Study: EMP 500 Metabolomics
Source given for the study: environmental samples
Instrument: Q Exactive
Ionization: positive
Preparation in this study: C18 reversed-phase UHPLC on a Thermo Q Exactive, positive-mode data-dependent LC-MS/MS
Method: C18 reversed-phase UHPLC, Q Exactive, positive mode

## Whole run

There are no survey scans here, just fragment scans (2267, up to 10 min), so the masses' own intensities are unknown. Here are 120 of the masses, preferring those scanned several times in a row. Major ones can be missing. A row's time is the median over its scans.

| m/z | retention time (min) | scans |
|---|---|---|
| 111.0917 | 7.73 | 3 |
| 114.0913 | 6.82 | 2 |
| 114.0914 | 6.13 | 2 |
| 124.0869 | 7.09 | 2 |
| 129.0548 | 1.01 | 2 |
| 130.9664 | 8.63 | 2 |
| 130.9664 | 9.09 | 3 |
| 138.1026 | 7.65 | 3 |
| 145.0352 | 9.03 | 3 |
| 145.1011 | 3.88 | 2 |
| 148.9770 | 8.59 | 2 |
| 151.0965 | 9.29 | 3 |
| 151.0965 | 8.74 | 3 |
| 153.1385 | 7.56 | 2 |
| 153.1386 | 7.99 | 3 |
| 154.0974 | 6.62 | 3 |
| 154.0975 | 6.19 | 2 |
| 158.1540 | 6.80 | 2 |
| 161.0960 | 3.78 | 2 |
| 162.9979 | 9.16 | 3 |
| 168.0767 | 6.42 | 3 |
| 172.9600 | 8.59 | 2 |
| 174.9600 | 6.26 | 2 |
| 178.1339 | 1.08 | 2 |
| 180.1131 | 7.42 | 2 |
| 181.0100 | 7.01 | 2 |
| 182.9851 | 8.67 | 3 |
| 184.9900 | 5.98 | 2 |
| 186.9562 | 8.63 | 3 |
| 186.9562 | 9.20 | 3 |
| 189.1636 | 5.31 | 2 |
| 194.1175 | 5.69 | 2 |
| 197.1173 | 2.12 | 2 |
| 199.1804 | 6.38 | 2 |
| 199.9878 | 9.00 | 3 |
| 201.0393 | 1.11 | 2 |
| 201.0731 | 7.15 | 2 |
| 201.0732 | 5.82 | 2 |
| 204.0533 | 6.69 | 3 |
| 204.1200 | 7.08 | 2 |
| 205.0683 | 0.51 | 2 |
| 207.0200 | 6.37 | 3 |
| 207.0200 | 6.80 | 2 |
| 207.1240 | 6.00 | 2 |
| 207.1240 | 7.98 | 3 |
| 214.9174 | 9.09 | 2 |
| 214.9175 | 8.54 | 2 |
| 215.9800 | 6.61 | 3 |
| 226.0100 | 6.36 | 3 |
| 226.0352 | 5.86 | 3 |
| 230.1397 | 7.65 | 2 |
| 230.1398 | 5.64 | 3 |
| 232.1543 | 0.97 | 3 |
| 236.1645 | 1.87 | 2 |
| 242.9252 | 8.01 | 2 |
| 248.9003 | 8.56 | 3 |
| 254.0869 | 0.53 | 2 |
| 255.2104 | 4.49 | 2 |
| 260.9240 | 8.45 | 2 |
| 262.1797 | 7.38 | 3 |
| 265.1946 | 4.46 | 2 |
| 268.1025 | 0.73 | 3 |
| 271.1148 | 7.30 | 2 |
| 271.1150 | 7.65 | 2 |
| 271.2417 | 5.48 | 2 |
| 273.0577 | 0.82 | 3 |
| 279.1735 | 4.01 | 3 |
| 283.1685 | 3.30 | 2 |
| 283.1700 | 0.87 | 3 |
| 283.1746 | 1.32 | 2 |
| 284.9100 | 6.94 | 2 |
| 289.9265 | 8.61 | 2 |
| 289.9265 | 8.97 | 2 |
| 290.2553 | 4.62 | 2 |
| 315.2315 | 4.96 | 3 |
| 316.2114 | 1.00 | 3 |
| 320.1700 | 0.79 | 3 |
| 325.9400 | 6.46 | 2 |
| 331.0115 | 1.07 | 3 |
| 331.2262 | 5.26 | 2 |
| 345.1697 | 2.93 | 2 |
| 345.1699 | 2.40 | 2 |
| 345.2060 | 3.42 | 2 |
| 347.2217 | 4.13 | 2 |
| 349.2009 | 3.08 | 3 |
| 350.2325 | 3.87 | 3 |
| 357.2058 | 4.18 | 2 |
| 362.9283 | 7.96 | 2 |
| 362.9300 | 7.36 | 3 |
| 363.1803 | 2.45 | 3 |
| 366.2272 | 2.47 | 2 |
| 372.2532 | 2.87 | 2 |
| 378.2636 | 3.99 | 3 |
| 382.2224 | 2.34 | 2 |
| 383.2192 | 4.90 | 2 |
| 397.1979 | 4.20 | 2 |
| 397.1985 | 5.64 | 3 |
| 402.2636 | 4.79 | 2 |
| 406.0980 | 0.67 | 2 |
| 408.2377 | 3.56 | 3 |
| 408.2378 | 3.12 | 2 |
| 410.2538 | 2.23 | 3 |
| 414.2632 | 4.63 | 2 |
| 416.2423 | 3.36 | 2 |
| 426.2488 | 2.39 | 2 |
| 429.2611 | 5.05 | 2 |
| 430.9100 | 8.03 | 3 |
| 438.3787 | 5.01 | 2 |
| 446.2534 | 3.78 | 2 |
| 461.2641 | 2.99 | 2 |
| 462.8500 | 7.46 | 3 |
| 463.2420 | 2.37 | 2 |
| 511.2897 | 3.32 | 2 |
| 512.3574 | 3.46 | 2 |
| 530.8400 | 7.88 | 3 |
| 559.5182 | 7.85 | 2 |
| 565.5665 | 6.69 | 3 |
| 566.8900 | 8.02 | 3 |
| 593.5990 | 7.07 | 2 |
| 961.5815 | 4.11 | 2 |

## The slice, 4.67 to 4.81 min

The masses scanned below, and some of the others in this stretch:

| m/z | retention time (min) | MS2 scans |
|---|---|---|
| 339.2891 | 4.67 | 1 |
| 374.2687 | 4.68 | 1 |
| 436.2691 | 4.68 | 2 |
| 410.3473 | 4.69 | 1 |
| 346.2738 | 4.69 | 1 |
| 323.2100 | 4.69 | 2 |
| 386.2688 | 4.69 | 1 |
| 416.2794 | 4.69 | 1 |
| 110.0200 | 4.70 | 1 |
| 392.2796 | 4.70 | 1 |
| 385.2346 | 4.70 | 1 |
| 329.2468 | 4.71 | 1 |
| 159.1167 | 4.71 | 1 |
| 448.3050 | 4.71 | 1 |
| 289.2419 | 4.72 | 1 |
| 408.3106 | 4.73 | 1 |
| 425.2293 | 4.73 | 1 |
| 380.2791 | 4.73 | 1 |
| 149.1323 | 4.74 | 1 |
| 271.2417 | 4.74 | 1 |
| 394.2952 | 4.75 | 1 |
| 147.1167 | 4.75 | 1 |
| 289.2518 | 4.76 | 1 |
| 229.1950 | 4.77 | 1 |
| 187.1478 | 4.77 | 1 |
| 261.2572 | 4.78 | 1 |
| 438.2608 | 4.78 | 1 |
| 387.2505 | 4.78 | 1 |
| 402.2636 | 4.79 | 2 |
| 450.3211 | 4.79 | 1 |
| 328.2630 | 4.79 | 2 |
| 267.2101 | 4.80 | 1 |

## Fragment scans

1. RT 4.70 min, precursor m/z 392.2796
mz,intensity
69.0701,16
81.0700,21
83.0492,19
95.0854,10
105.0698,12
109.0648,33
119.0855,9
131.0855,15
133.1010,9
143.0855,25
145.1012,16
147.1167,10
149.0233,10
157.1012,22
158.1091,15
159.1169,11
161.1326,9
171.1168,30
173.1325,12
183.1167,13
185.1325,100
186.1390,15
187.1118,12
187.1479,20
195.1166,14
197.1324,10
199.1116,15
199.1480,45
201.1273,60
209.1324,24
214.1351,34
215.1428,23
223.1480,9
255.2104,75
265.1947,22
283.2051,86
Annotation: Likely formula C23H34O4 ([M+NH4]+, ion C23H38NO4+). Estimated probability 0.98.
Peak assignments:
- m/z 283.2051 C20H27O+
- m/z 265.1947 C20H25+
- m/z 255.2104 C19H27+
- m/z 215.1428 C15H19O+
- m/z 214.1351 C15H18O+•
- m/z 209.1324 C16H17+
- m/z 201.1273 C14H17O+
- m/z 199.1480 C15H19+
- m/z 199.1116 C14H15O+
- m/z 197.1324 C15H17+
- m/z 195.1166 C15H15+
- m/z 187.1479 C14H19+
- m/z 187.1118 C13H15O+
- m/z 185.1325 C14H17+
- m/z 183.1167 C14H15+
- m/z 173.1325 C13H17+
- m/z 171.1168 C13H15+
- m/z 161.1326 C12H17+
- m/z 159.1169 C12H15+
- m/z 158.1091 C12H14+•
- m/z 157.1012 C12H13+
- m/z 149.0233 C8H5O3+
- m/z 147.1167 C11H15+
- m/z 145.1012 C11H13+
- m/z 143.0855 C11H11+
- m/z 133.1010 C10H13+
- m/z 131.0855 C10H11+
- m/z 119.0855 C9H11+
- m/z 109.0648 C7H9O+
- m/z 105.0698 C8H9+
- m/z 95.0854 C7H11+
- m/z 83.0492 C5H7O+
- m/z 81.0700 C6H9+
- m/z 69.0701 C5H9+

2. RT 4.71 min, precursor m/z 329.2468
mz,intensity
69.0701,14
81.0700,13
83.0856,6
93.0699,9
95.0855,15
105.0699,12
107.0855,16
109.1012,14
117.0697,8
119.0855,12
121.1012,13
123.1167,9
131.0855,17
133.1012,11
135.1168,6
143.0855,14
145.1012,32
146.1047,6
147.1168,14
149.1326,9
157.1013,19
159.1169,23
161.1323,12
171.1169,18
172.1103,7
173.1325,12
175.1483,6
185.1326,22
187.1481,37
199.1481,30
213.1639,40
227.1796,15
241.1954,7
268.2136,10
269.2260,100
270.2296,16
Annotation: The ion is C22H33O2+. Estimated probability 1.00.
Peak assignments:
- m/z 269.2260 C20H29+ (C2H4O2 lost)
- m/z 241.1954 C18H25+ (C4H8O2 lost)
- m/z 227.1796 C17H23+
- m/z 213.1639 C16H21+
- m/z 199.1481 C15H19+
- m/z 187.1481 C14H19+
- m/z 185.1326 C14H17+
- m/z 175.1483 C13H19+
- m/z 173.1325 C13H17+
- m/z 171.1169 C13H15+
- m/z 161.1323 C12H17+
- m/z 159.1169 C12H15+
- m/z 157.1013 C12H13+
- m/z 149.1326 C11H17+
- m/z 147.1168 C11H15+
- m/z 145.1012 C11H13+
- m/z 143.0855 C11H11+
- m/z 135.1168 C10H15+
- m/z 133.1012 C10H13+
- m/z 131.0855 C10H11+
- m/z 123.1167 C9H15+
- m/z 121.1012 C9H13+
- m/z 119.0855 C9H11+
- m/z 117.0697 C9H9+
- m/z 109.1012 C8H13+
- m/z 107.0855 C8H11+
- m/z 105.0699 C8H9+
- m/z 95.0855 C7H11+
- m/z 93.0699 C7H9+
- m/z 83.0856 C6H11+
- m/z 81.0700 C6H9+
- m/z 69.0701 C5H9+

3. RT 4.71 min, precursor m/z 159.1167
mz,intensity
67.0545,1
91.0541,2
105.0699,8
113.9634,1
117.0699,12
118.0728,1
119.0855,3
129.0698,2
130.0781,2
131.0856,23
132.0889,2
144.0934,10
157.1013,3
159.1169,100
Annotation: The ion is C12H15+. Estimated probability 1.00.
Peak assignments:
- m/z 159.1169 C12H15+ (precursor)
- m/z 144.0934 C11H12+•
- m/z 131.0856 C10H11+ (C2H4 lost)
- m/z 129.0698 C10H9+ (C2H6 lost)
- m/z 119.0855 C9H11+ (C3H4 lost)
- m/z 117.0699 C9H9+ (C3H6 lost)
- m/z 105.0699 C8H9+ (C4H6 lost)
- m/z 91.0541 C7H7+ (C5H8 lost)
- m/z 67.0545 C5H7+ (C7H8 lost)

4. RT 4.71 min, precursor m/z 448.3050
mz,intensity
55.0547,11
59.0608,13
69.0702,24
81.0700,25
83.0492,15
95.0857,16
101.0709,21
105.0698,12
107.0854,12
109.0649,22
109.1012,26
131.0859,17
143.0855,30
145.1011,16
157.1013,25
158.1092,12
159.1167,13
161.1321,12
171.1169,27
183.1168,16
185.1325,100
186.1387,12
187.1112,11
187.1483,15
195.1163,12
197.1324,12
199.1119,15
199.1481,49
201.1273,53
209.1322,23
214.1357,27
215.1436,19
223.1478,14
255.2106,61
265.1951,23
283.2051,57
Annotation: Likely formula C26H38O5 ([M+NH4]+, ion C26H42NO5+). Estimated probability 0.96. Class: Prenol lipids.
Peak assignments:
- m/z 283.2051 C20H27O+
- m/z 255.2106 C19H27+
- m/z 223.1478 C17H19+
- m/z 215.1436 C15H19O+
- m/z 214.1357 C15H18O+•
- m/z 209.1322 C16H17+
- m/z 201.1273 C14H17O+
- m/z 199.1481 C15H19+
- m/z 199.1119 C14H15O+
- m/z 197.1324 C15H17+
- m/z 195.1163 C15H15+
- m/z 187.1483 C14H19+
- m/z 187.1112 C13H15O+
- m/z 185.1325 C14H17+
- m/z 183.1168 C14H15+
- m/z 171.1169 C13H15+
- m/z 161.1321 C12H17+
- m/z 159.1167 C12H15+
- m/z 158.1092 C12H14+•
- m/z 157.1013 C12H13+
- m/z 145.1011 C11H13+
- m/z 143.0855 C11H11+
- m/z 131.0859 C10H11+
- m/z 109.1012 C8H13+
- m/z 109.0649 C7H9O+
- m/z 107.0854 C8H11+
- m/z 105.0698 C8H9+
- m/z 95.0857 C7H11+
- m/z 83.0492 C5H7O+
- m/z 81.0700 C6H9+
- m/z 69.0702 C5H9+
- m/z 55.0547 C4H7+

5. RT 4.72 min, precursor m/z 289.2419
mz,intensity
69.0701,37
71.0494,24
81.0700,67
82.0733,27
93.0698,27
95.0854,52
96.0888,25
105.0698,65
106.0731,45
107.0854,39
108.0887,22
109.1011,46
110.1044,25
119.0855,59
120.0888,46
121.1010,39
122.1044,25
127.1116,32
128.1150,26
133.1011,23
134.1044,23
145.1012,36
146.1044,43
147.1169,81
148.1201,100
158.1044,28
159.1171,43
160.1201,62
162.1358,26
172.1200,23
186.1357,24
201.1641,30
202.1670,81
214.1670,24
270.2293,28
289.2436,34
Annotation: Small ions: 81.0700 C6H9+, 71.0494 C4H7O+, 69.0701 C5H9+. No formula scored well. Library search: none.

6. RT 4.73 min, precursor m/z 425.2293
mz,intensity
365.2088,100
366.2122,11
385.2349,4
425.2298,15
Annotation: Likely formula C24H34O5 ([M+Na]+, ion C24H34NaO5+). Estimated probability 0.99.
Peak assignments:
- m/z 425.2298 C24H34NaO5+ (precursor)
- m/z 365.2088 C22H30NaO3+ (C2H4O2 lost)

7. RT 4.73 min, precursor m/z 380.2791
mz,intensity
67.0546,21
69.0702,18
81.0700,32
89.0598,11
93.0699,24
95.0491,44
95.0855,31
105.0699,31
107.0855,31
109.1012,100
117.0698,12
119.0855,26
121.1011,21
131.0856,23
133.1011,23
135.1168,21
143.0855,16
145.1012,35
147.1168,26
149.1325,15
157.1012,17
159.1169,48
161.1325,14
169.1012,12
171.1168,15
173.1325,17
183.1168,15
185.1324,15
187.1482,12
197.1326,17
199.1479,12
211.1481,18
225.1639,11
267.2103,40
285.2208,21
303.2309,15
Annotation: Likely formula C22H34O4 ([M+NH4]+, ion C22H38NO4+). Estimated probability 0.96.
Peak assignments:
- m/z 303.2309 C20H31O2+ (C2H7NO2 lost)
- m/z 285.2208 C20H29O+
- m/z 267.2103 C20H27+
- m/z 199.1479 C15H19+
- m/z 197.1326 C15H17+
- m/z 187.1482 C14H19+
- m/z 185.1324 C14H17+
- m/z 183.1168 C14H15+
- m/z 173.1325 C13H17+
- m/z 171.1168 C13H15+
- m/z 169.1012 C13H13+
- m/z 161.1325 C12H17+
- m/z 159.1169 C12H15+
- m/z 157.1012 C12H13+
- m/z 149.1325 C11H17+
- m/z 147.1168 C11H15+
- m/z 145.1012 C11H13+
- m/z 143.0855 C11H11+
- m/z 135.1168 C10H15+
- m/z 133.1011 C10H13+
- m/z 131.0856 C10H11+
- m/z 121.1011 C9H13+
- m/z 119.0855 C9H11+
- m/z 117.0698 C9H9+
- m/z 109.1012 C8H13+
- m/z 107.0855 C8H11+
- m/z 105.0699 C8H9+
- m/z 95.0855 C7H11+
- m/z 95.0491 C6H7O+
- m/z 93.0699 C7H9+
- m/z 81.0700 C6H9+
- m/z 69.0702 C5H9+
- m/z 67.0546 C5H7+

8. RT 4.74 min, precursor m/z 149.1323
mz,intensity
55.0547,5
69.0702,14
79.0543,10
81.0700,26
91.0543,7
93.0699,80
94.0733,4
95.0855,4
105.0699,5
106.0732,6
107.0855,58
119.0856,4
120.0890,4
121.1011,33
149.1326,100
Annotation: The ion is C11H17+. Estimated probability 1.00.
Peak assignments:
- m/z 149.1326 C11H17+ (precursor)
- m/z 121.1011 C9H13+ (C2H4 lost)
- m/z 119.0856 C9H11+ (C2H6 lost)
- m/z 107.0855 C8H11+ (C3H6 lost)
- m/z 105.0699 C8H9+ (C3H8 lost)
- m/z 95.0855 C7H11+ (C4H6 lost)
- m/z 93.0699 C7H9+ (C4H8 lost)
- m/z 91.0543 C7H7+ (C4H10 lost)
- m/z 81.0700 C6H9+ (C5H8 lost)
- m/z 79.0543 C6H7+ (C5H10 lost)
- m/z 69.0702 C5H9+ (C6H8 lost)
- m/z 55.0547 C4H7+ (C7H10 lost)

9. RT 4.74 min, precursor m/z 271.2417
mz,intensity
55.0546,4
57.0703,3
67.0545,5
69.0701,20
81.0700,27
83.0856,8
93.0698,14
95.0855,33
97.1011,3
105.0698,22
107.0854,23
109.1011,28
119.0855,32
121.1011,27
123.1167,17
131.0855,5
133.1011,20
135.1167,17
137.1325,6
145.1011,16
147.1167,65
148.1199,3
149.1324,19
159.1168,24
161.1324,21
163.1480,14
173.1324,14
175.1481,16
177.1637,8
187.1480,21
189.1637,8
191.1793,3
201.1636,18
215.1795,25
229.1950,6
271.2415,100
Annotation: The ion is C20H31+. Estimated probability 1.00.
Peak assignments:
- m/z 271.2415 C20H31+ (precursor)
- m/z 229.1950 C17H25+ (C3H6 lost)
- m/z 215.1795 C16H23+ (C4H8 lost)
- m/z 201.1636 C15H21+ (C5H10 lost)
- m/z 191.1793 C14H23+ (C6H8 lost)
- m/z 189.1637 C14H21+ (C6H10 lost)
- m/z 187.1480 C14H19+ (C6H12 lost)
- m/z 177.1637 C13H21+ (C7H10 lost)
- m/z 175.1481 C13H19+ (C7H12 lost)
- m/z 173.1324 C13H17+ (C7H14 lost)
- m/z 163.1480 C12H19+
- m/z 161.1324 C12H17+
- m/z 159.1168 C12H15+
- m/z 149.1324 C11H17+
- m/z 147.1167 C11H15+
- m/z 145.1011 C11H13+
- m/z 137.1325 C10H17+
- m/z 135.1167 C10H15+
- m/z 133.1011 C10H13+
- m/z 131.0855 C10H11+
- m/z 123.1167 C9H15+
- m/z 121.1011 C9H13+
- m/z 119.0855 C9H11+
- m/z 109.1011 C8H13+
- m/z 107.0854 C8H11+
- m/z 105.0698 C8H9+
- m/z 97.1011 C7H13+
- m/z 95.0855 C7H11+
- m/z 93.0698 C7H9+
- m/z 83.0856 C6H11+
- m/z 81.0700 C6H9+
- m/z 69.0701 C5H9+
- m/z 67.0545 C5H7+
- m/z 57.0703 C4H9+
- m/z 55.0546 C4H7+

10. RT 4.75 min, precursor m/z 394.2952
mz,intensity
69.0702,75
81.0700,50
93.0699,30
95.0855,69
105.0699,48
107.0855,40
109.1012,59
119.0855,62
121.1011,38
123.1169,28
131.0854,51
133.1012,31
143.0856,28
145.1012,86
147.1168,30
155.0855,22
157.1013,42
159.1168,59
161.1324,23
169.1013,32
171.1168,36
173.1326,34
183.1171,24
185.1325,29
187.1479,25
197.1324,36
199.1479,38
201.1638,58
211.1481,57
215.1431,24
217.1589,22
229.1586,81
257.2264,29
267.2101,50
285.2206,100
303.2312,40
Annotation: Likely formula C23H36O4 ([M+NH4]+, ion C23H40NO4+). Estimated probability 0.99.
Peak assignments:
- m/z 303.2312 C20H31O2+ (C3H9NO2 lost)
- m/z 285.2206 C20H29O+
- m/z 267.2101 C20H27+
- m/z 257.2264 C19H29+
- m/z 217.1589 C15H21O+
- m/z 215.1431 C15H19O+
- m/z 211.1481 C16H19+
- m/z 201.1638 C15H21+
- m/z 199.1479 C15H19+
- m/z 197.1324 C15H17+
- m/z 187.1479 C14H19+
- m/z 185.1325 C14H17+
- m/z 183.1171 C14H15+
- m/z 173.1326 C13H17+
- m/z 171.1168 C13H15+
- m/z 169.1013 C13H13+
- m/z 161.1324 C12H17+
- m/z 159.1168 C12H15+
- m/z 157.1013 C12H13+
- m/z 155.0855 C12H11+
- m/z 147.1168 C11H15+
- m/z 145.1012 C11H13+
- m/z 143.0856 C11H11+
- m/z 133.1012 C10H13+
- m/z 131.0854 C10H11+
- m/z 123.1169 C9H15+
- m/z 121.1011 C9H13+
- m/z 119.0855 C9H11+
- m/z 109.1012 C8H13+
- m/z 107.0855 C8H11+
- m/z 105.0699 C8H9+
- m/z 95.0855 C7H11+
- m/z 93.0699 C7H9+
- m/z 81.0700 C6H9+
- m/z 69.0702 C5H9+

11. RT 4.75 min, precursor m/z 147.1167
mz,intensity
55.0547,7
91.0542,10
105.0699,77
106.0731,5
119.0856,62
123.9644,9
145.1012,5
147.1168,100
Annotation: The ion is C11H15+. Estimated probability 1.00.
Peak assignments:
- m/z 147.1168 C11H15+ (precursor)
- m/z 119.0856 C9H11+ (C2H4 lost)
- m/z 105.0699 C8H9+ (C3H6 lost)
- m/z 91.0542 C7H7+ (C4H8 lost)
- m/z 55.0547 C4H7+ (C7H8 lost)

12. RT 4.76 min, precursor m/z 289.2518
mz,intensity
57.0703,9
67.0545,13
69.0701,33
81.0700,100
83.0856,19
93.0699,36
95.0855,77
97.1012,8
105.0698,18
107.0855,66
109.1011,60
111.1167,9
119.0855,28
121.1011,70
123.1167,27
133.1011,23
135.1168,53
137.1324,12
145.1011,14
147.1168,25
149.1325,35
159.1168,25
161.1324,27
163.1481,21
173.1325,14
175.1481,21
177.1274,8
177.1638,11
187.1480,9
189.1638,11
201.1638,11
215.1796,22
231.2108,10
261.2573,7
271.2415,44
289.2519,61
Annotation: The ion is C20H33O+. Estimated probability 1.00.
Peak assignments:
- m/z 289.2519 C20H33O+ (precursor)
- m/z 271.2415 C20H31+ (H2O lost)
- m/z 261.2573 C19H33+ (CO lost)
- m/z 231.2108 C17H27+ (C3H6O lost)
- m/z 215.1796 C16H23+ (C4H10O lost)
- m/z 201.1638 C15H21+ (C5H12O lost)
- m/z 189.1638 C14H21+
- m/z 187.1480 C14H19+
- m/z 177.1638 C13H21+
- m/z 177.1274 C12H17O+
- m/z 175.1481 C13H19+
- m/z 173.1325 C13H17+
- m/z 163.1481 C12H19+
- m/z 161.1324 C12H17+
- m/z 159.1168 C12H15+
- m/z 149.1325 C11H17+
- m/z 147.1168 C11H15+
- m/z 145.1011 C11H13+
- m/z 137.1324 C10H17+
- m/z 135.1168 C10H15+
- m/z 133.1011 C10H13+
- m/z 123.1167 C9H15+
- m/z 121.1011 C9H13+
- m/z 119.0855 C9H11+
- m/z 111.1167 C8H15+
- m/z 109.1011 C8H13+
- m/z 107.0855 C8H11+
- m/z 105.0698 C8H9+
- m/z 97.1012 C7H13+
- m/z 95.0855 C7H11+
- m/z 93.0699 C7H9+
- m/z 83.0856 C6H11+
- m/z 81.0700 C6H9+
- m/z 69.0701 C5H9+
- m/z 67.0545 C5H7+
- m/z 57.0703 C4H9+

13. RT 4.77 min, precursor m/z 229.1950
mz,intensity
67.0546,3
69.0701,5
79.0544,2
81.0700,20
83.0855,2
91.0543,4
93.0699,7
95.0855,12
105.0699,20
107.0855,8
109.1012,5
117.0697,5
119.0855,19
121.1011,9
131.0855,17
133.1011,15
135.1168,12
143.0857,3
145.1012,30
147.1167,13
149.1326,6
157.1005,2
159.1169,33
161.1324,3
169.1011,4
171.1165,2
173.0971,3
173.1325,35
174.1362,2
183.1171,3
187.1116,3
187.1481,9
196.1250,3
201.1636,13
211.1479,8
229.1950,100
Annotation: The ion is C17H25+. Estimated probability 1.00.
Peak assignments:
- m/z 229.1950 C17H25+ (precursor)
- m/z 201.1636 C15H21+ (C2H4 lost)
- m/z 187.1481 C14H19+ (C3H6 lost)
- m/z 173.1325 C13H17+ (C4H8 lost)
- m/z 171.1165 C13H15+ (C4H10 lost)
- m/z 161.1324 C12H17+ (C5H8 lost)
- m/z 159.1169 C12H15+ (C5H10 lost)
- m/z 157.1005 C12H13+ (C5H12 lost)
- m/z 149.1326 C11H17+ (C6H8 lost)
- m/z 147.1167 C11H15+ (C6H10 lost)
- m/z 145.1012 C11H13+ (C6H12 lost)
- m/z 143.0857 C11H11+ (C6H14 lost)
- m/z 135.1168 C10H15+ (C7H10 lost)
- m/z 133.1011 C10H13+ (C7H12 lost)
- m/z 131.0855 C10H11+ (C7H14 lost)
- m/z 121.1011 C9H13+
- m/z 119.0855 C9H11+
- m/z 117.0697 C9H9+
- m/z 109.1012 C8H13+
- m/z 107.0855 C8H11+
- m/z 105.0699 C8H9+
- m/z 95.0855 C7H11+
- m/z 93.0699 C7H9+
- m/z 91.0543 C7H7+
- m/z 83.0855 C6H11+
- m/z 81.0700 C6H9+
- m/z 79.0544 C6H7+
- m/z 69.0701 C5H9+
- m/z 67.0546 C5H7+

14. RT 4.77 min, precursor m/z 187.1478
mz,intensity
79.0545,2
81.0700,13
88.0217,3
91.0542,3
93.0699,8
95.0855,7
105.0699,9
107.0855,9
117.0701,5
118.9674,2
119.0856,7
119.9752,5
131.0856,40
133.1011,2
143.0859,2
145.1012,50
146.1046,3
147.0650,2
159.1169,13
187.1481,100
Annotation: The ion is C14H19+. Estimated probability 1.00.
Peak assignments:
- m/z 187.1481 C14H19+ (precursor)
- m/z 159.1169 C12H15+ (C2H4 lost)
- m/z 145.1012 C11H13+ (C3H6 lost)
- m/z 143.0859 C11H11+ (C3H8 lost)
- m/z 133.1011 C10H13+ (C4H6 lost)
- m/z 131.0856 C10H11+ (C4H8 lost)
- m/z 119.0856 C9H11+ (C5H8 lost)
- m/z 117.0701 C9H9+ (C5H10 lost)
- m/z 107.0855 C8H11+ (C6H8 lost)
- m/z 105.0699 C8H9+ (C6H10 lost)
- m/z 95.0855 C7H11+ (C7H8 lost)
- m/z 93.0699 C7H9+ (C7H10 lost)
- m/z 91.0542 C7H7+ (C7H12 lost)
- m/z 81.0700 C6H9+
- m/z 79.0545 C6H7+

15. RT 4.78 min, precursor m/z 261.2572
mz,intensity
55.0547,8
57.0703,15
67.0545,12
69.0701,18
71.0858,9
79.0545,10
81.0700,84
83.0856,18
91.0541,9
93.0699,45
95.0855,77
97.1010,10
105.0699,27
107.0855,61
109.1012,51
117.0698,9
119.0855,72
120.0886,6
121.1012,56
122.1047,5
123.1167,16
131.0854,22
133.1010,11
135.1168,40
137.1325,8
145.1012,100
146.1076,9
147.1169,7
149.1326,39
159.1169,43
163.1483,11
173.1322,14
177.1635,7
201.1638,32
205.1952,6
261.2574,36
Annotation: The ion is C19H33+. Estimated probability 1.00.
Peak assignments:
- m/z 261.2574 C19H33+ (precursor)
- m/z 205.1952 C15H25+ (C4H8 lost)
- m/z 177.1635 C13H21+ (C6H12 lost)
- m/z 163.1483 C12H19+ (C7H14 lost)
- m/z 149.1326 C11H17+
- m/z 147.1169 C11H15+
- m/z 137.1325 C10H17+
- m/z 135.1168 C10H15+
- m/z 133.1010 C10H13+
- m/z 123.1167 C9H15+
- m/z 121.1012 C9H13+
- m/z 119.0855 C9H11+
- m/z 109.1012 C8H13+
- m/z 107.0855 C8H11+
- m/z 105.0699 C8H9+
- m/z 97.1010 C7H13+
- m/z 95.0855 C7H11+
- m/z 93.0699 C7H9+
- m/z 91.0541 C7H7+
- m/z 83.0856 C6H11+
- m/z 81.0700 C6H9+
- m/z 79.0545 C6H7+
- m/z 71.0858 C5H11+
- m/z 69.0701 C5H9+
- m/z 67.0545 C5H7+
- m/z 57.0703 C4H9+
- m/z 55.0547 C4H7+

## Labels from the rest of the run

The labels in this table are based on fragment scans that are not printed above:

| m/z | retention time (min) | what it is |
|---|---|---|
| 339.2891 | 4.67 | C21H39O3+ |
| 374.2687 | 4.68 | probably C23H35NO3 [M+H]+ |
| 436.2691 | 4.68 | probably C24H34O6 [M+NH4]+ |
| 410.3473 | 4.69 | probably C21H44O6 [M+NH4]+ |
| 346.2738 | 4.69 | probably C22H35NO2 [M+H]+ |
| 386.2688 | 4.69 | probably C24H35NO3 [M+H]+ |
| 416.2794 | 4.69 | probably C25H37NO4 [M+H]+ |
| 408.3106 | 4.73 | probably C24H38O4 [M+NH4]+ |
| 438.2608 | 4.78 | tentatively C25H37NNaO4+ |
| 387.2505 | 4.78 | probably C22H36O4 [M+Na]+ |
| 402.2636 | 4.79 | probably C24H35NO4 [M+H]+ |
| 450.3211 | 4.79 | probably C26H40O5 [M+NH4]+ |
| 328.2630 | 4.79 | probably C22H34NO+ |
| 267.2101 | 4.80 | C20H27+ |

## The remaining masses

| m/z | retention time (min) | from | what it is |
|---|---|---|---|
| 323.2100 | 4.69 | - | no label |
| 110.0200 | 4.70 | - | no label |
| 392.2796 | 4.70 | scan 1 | probably C23H34O4 [M+NH4]+ |
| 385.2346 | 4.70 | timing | probably [M+Na]+ of the molecule that gives 380.2791 (C22H34O4) |
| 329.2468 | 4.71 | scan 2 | C22H33O2+ |
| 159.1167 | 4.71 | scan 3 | C12H15+ |
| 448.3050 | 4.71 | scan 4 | probably C26H38O5 [M+NH4]+ |
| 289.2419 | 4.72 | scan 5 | no label |
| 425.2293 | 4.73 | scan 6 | probably C24H34O5 [M+Na]+ |
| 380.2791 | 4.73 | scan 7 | probably C22H34O4 [M+NH4]+ |
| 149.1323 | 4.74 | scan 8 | C11H17+ |
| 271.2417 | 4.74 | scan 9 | C20H31+ |
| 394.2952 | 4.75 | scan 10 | probably C23H36O4 [M+NH4]+ |
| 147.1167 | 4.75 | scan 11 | C11H15+ |
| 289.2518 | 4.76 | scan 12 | C20H33O+ |
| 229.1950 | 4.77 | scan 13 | C17H25+ |
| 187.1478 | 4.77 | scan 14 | C14H19+ |
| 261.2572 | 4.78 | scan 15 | C19H33+ |

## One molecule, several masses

- At 4.73 min, 2 masses probably come from one molecule, C22H34O4: 380.2791 [M+NH4]+ and 385.2346 [M+Na]+.